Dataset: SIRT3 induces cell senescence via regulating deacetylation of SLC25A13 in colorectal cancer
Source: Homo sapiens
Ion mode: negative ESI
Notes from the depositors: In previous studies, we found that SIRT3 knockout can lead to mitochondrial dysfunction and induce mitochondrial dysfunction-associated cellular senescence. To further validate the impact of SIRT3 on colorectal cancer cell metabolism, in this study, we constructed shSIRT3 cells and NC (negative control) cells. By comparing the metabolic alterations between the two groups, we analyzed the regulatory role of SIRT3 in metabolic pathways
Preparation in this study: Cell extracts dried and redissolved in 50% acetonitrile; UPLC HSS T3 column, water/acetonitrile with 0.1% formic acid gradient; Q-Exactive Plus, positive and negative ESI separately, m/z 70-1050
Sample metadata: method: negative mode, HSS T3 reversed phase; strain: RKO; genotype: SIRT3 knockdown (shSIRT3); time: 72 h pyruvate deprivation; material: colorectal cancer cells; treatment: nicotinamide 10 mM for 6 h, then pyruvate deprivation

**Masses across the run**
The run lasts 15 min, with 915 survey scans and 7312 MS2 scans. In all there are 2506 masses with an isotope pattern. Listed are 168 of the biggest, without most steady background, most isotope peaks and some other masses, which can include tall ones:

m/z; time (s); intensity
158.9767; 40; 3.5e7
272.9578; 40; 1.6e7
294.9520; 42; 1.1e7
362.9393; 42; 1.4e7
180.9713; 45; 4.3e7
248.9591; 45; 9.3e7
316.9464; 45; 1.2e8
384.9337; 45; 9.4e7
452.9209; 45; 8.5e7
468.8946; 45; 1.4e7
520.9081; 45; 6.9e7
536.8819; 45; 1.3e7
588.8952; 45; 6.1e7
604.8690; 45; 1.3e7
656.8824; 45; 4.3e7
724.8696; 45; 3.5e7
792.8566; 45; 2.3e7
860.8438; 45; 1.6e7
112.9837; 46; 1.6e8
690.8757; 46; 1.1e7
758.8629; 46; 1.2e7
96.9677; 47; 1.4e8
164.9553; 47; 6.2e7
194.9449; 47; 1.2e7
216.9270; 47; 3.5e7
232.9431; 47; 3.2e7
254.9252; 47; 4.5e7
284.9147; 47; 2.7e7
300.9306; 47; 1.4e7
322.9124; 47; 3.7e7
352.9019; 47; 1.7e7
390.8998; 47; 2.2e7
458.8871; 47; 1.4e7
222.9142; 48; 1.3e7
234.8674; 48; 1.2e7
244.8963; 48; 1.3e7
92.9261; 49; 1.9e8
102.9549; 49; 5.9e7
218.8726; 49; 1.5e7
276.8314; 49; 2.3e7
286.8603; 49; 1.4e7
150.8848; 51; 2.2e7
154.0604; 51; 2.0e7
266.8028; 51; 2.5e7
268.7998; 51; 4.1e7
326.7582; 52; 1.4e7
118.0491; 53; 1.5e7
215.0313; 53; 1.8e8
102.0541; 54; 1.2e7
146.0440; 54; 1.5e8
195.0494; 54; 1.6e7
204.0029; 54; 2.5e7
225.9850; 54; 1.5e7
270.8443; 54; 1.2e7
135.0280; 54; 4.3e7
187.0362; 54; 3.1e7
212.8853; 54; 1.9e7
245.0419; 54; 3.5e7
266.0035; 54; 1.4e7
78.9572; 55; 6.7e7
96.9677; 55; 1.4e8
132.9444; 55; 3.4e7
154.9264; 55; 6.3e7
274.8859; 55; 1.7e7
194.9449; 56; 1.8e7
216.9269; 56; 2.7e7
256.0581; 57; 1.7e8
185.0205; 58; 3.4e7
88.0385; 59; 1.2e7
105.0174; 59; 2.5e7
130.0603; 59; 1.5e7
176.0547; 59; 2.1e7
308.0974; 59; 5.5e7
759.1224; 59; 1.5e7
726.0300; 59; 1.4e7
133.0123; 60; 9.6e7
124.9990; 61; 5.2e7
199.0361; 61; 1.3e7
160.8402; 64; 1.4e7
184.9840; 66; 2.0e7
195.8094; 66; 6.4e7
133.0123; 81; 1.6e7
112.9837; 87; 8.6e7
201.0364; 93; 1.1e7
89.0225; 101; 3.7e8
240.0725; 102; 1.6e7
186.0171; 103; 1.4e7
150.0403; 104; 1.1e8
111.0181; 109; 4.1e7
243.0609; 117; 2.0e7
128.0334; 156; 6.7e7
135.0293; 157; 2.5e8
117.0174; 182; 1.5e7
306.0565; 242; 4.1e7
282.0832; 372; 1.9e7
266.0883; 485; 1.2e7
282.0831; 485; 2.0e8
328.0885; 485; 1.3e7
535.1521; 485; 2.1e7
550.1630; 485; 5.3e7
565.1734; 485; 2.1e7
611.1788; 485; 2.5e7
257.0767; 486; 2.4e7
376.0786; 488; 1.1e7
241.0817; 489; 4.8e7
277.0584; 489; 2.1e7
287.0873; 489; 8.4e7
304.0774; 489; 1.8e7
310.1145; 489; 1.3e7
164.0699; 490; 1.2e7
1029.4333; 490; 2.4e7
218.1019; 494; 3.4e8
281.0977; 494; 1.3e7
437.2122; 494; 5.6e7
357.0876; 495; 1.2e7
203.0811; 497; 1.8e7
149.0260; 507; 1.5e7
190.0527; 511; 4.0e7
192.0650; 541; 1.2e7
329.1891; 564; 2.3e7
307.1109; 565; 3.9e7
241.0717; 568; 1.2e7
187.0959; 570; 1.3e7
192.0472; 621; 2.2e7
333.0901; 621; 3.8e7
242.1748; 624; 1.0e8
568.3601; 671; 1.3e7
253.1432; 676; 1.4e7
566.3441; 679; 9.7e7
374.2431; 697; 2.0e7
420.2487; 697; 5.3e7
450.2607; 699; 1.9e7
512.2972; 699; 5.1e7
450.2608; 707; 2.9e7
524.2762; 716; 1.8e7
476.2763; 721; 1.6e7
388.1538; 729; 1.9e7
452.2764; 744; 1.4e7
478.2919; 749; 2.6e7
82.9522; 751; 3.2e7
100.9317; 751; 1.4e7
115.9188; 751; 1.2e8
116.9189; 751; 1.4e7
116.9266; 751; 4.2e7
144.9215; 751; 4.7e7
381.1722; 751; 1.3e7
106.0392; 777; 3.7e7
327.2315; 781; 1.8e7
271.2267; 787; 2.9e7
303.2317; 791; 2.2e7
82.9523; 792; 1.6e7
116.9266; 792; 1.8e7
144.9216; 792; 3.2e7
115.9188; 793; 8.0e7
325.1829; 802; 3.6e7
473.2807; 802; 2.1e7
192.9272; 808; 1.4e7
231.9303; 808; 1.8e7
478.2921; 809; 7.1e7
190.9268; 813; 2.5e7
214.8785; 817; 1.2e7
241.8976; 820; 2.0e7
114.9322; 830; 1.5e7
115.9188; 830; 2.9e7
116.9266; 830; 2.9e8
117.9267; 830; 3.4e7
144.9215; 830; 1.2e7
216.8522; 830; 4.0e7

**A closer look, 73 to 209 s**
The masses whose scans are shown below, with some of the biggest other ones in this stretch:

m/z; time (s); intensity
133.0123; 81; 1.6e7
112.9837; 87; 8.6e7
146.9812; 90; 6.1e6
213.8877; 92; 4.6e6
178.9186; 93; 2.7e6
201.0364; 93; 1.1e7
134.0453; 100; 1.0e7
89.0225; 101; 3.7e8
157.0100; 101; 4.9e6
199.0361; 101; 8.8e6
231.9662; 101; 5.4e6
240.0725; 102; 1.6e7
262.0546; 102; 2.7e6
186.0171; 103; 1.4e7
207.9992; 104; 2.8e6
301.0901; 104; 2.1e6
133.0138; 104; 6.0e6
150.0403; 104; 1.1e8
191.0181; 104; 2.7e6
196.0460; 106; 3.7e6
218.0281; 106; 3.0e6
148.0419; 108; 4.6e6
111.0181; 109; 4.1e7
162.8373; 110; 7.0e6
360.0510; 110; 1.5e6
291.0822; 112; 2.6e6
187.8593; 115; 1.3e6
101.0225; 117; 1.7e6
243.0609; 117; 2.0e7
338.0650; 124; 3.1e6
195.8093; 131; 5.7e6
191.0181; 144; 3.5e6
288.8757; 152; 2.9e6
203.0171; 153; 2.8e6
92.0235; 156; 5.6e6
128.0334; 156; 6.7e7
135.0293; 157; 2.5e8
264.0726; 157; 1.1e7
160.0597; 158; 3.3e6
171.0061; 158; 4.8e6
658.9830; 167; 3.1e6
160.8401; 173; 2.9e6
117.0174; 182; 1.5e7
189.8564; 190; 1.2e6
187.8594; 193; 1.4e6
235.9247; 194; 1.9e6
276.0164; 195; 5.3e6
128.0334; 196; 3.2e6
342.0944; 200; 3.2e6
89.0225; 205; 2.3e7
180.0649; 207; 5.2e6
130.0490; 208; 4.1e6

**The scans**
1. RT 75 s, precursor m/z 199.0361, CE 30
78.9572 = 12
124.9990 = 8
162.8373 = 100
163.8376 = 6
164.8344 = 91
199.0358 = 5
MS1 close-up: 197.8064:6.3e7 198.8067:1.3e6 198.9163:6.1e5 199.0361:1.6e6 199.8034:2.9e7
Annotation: Likely inorganic or metal-containing ion. (p = 0.80) The spectrum may be mixed.

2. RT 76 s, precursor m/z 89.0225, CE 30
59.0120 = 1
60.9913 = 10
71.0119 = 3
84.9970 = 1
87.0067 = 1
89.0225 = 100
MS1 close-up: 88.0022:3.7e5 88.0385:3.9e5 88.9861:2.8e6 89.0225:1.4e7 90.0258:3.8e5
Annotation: Mass differences fit H2O to 71.0119, C2H4 to 60.9913, CH2O to 59.0120.

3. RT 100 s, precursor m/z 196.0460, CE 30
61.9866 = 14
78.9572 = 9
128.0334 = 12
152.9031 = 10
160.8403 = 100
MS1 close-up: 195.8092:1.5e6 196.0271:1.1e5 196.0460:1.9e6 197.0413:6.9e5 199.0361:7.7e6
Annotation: Tentative composition C6H6N5O3-. Another ion of the same compound would help confirm this. Much of the strong signal is not assigned to this ion.

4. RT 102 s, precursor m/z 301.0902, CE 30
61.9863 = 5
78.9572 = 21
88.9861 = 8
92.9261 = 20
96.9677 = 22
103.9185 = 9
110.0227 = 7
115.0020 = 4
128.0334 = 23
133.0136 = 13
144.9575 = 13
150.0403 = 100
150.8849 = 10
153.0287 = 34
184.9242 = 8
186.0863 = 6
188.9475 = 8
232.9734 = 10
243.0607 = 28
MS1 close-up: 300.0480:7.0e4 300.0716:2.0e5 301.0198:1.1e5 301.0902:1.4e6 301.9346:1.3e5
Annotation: Tentative composition C10H9N10O2-. (p = 0.52).
Fragment ions: 150.0403: C5H4N5O- (C5H5N5O lost)

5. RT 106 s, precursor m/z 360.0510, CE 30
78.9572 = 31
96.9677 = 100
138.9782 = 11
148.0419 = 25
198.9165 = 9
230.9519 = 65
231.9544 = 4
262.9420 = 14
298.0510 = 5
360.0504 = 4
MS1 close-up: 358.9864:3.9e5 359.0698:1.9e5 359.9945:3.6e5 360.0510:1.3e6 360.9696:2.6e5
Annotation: Likely inorganic or metal-containing ion. (p = 0.80)

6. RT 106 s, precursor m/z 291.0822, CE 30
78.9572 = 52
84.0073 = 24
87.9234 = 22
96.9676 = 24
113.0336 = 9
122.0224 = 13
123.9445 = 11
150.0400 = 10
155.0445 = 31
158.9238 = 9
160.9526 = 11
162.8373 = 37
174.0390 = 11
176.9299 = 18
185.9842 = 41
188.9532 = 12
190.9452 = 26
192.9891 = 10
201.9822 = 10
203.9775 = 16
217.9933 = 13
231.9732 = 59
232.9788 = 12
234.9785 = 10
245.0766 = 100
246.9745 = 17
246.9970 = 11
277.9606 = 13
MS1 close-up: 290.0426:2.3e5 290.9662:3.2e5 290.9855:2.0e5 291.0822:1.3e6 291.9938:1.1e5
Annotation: Composition C10H15N2O8-; not identified further. Much of the strong signal is not assigned to this ion.

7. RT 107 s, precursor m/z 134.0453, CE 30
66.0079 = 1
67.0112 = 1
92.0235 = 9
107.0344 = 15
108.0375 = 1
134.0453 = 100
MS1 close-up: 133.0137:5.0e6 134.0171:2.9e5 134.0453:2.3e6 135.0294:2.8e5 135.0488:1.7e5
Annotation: Composition C4H8NO4-; not identified further. A better scan would help confirm this. (p = 0.93).
Fragment ions: 107.0344: C3H7O4- (HCN lost) | 134.0453: C4H8NO4- precursor

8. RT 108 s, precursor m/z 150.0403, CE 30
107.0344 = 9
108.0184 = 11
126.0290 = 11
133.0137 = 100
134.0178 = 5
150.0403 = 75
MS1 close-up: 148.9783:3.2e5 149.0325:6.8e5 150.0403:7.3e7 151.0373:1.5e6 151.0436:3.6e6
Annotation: Elutes with scan 3, and together they fit one molecule, C5H5N5O, as [M+HCOO]- there and [M-H]- here. From this scan alone: Mass differences fit NH3 to 133.0137.

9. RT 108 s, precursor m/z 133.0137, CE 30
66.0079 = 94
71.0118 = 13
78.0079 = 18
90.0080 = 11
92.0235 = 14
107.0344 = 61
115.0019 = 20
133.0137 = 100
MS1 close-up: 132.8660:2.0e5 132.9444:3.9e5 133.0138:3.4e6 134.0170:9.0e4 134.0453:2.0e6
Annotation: Composition C4H5O5-; not identified further. Much of the strong signal is not assigned to this ion.

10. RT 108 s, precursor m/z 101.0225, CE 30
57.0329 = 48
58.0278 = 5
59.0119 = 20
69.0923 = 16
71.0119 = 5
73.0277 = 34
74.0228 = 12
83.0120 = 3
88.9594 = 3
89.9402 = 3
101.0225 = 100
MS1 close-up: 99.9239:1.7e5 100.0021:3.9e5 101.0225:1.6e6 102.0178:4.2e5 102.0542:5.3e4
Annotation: Mass differences fit CO to 73.0277, C2H2O to 59.0119, CO2 to 57.0329.

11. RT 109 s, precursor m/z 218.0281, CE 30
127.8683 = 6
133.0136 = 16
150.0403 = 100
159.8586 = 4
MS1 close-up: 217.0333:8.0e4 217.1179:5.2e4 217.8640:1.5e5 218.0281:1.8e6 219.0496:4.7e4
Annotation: Elutes with scan 3, and the two masses fit one molecule, C5H5N5O, as [M+HCOO]- there and [M-H+HCOONa]- here. The ion is then C6H5N5NaO3-.
Fragment ions: 150.0403: C5H4N5O- (CHNaO2 lost)

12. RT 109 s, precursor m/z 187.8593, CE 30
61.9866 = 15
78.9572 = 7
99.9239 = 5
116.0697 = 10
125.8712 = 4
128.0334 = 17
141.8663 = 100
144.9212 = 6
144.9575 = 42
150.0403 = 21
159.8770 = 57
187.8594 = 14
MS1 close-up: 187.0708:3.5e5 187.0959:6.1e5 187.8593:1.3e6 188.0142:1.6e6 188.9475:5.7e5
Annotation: Likely inorganic or metal-containing ion. (p = 0.80) The spectrum may be mixed.

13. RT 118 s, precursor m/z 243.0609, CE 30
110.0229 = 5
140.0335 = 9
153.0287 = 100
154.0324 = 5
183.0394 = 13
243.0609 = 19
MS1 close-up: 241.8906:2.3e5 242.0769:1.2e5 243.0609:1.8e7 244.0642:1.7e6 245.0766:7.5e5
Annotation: Composition C9H11N2O6-; not identified further. (p = 1.00).
Fragment ions: 140.0335: C6H6NO3- (C3H5NO3 lost) | 153.0287: C6H5N2O3- (C3H6O3 lost) | 183.0394: C7H7N2O4- (C2H4O2 lost) | 243.0609: C9H11N2O6- precursor

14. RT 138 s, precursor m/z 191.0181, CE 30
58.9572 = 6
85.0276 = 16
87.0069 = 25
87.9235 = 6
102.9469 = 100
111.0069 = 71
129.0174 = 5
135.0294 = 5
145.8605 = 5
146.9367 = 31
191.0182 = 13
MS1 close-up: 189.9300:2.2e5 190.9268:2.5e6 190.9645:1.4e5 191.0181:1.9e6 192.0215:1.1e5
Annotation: Tentative composition C6H7O7-. A better scan would help confirm this. Much of the strong signal is not assigned to this ion. The spectrum may be mixed.

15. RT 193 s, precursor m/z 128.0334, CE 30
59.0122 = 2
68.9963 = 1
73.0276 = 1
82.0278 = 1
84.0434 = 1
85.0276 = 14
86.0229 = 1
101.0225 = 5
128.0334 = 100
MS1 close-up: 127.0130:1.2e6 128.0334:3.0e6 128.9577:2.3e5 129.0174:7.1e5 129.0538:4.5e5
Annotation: Mass differences fit HCN to 101.0225, HNCO to 85.0276.

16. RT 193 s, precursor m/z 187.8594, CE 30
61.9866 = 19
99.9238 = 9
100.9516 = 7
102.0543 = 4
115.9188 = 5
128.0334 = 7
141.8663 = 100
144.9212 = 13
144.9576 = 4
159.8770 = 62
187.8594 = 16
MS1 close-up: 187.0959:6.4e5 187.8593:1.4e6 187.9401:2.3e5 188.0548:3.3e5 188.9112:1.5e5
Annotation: Likely inorganic or metal-containing ion. (p = 0.80)

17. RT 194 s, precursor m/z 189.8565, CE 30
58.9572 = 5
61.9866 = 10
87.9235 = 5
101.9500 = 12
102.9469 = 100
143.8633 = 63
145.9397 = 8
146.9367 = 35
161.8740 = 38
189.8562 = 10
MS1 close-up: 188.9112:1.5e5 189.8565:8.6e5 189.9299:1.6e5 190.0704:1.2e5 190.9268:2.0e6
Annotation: Likely inorganic or metal-containing ion. (p = 0.80)

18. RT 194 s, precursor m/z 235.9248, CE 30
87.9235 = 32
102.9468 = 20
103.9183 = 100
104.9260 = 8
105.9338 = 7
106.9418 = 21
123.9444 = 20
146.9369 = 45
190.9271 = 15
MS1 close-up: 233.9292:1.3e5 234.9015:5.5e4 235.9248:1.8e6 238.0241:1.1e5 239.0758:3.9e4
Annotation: Likely inorganic or metal-containing ion. (p = 0.80)

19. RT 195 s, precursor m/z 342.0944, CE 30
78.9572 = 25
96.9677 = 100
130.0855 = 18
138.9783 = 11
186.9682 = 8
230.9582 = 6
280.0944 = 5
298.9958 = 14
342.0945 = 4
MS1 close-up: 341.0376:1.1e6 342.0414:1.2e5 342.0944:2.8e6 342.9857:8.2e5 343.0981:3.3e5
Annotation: C11H21NO9P-; most likely C11H22NO9P as [M-H]-. No structure assigned. Much of the strong signal is not assigned to this ion.

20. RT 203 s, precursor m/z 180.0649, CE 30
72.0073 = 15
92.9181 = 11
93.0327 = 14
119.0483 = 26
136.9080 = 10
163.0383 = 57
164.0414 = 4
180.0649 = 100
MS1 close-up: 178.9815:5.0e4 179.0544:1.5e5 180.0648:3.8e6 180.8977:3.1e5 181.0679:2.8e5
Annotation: Likely Tyrosine, NC(Cc1ccc(O)cc1)C(=O)O (C9H11NO3, [M-H]-).

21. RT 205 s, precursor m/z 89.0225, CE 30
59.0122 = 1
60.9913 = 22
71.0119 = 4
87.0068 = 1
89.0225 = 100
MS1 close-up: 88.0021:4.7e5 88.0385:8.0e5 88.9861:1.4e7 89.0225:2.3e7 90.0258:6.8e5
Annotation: Mass differences fit H2O to 71.0119, C2H4 to 60.9913.

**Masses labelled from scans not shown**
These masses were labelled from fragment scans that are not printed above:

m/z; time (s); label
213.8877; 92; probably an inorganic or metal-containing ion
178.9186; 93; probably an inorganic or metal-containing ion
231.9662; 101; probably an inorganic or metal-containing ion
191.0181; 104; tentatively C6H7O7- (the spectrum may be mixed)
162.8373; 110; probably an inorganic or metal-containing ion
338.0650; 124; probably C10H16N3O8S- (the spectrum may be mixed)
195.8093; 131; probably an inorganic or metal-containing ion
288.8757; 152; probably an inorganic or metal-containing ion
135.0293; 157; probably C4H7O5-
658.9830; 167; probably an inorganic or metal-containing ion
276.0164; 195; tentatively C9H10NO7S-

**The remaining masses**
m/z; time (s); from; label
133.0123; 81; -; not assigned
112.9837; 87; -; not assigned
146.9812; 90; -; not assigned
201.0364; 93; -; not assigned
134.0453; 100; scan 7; probably C4H8NO4-
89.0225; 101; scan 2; not assigned
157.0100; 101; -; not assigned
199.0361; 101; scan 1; probably an inorganic or metal-containing ion
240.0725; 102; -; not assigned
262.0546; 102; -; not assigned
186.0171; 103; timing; probably [M+Cl]- of the molecule that gives 196.0460 (tentatively C5H5N5O)
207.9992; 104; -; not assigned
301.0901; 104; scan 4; tentatively C10H9N10O2-
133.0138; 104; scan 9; probably C4H5O5- (the spectrum may be mixed)
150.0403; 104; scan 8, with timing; probably [M-H]- of the molecule that gives 196.0460 (tentatively C5H5N5O)
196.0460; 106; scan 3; tentatively C6H6N5O3- (the spectrum may be mixed), which with 150.0403, 186.0171 and 218.0281 fits [M+HCOO]- of C5H5N5O
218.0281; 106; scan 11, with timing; probably [M-H+HCOONa]- of the molecule that gives 196.0460 (tentatively C5H5N5O)
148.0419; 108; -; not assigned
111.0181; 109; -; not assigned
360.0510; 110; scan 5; probably an inorganic or metal-containing ion
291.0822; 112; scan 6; probably C10H15N2O8- (the spectrum may be mixed)
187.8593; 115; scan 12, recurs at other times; probably an inorganic or metal-containing ion (perhaps background, or a peak's tail)
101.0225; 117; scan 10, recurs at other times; not assigned (perhaps background, or a peak's tail)
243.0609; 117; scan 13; C9H11N2O6-
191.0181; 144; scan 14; tentatively C6H7O7- (the spectrum may be mixed)
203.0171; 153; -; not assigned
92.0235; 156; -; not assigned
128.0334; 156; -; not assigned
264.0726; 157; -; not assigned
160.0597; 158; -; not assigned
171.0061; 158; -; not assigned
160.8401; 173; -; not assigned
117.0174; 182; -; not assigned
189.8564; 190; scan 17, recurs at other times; probably an inorganic or metal-containing ion (perhaps background, or a peak's tail)
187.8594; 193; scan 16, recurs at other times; probably an inorganic or metal-containing ion (perhaps background, or a peak's tail)
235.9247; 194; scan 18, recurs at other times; probably an inorganic or metal-containing ion (perhaps background, or a peak's tail)
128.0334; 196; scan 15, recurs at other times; not assigned (perhaps background, or a peak's tail)
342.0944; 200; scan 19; probably C11H22NO9P [M-H]- (the spectrum may be mixed)
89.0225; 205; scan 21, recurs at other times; not assigned (perhaps background, or a peak's tail)
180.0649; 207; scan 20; likely Tyrosine, C9H11NO3 [M-H]-
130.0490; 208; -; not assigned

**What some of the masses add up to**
- At 106 s, 4 masses probably come from one molecule, C5H5N5O: 196.0460 [M+HCOO]-, 150.0403 [M-H]-, 186.0171 [M+Cl]- and 218.0281 [M-H+HCOONa]-.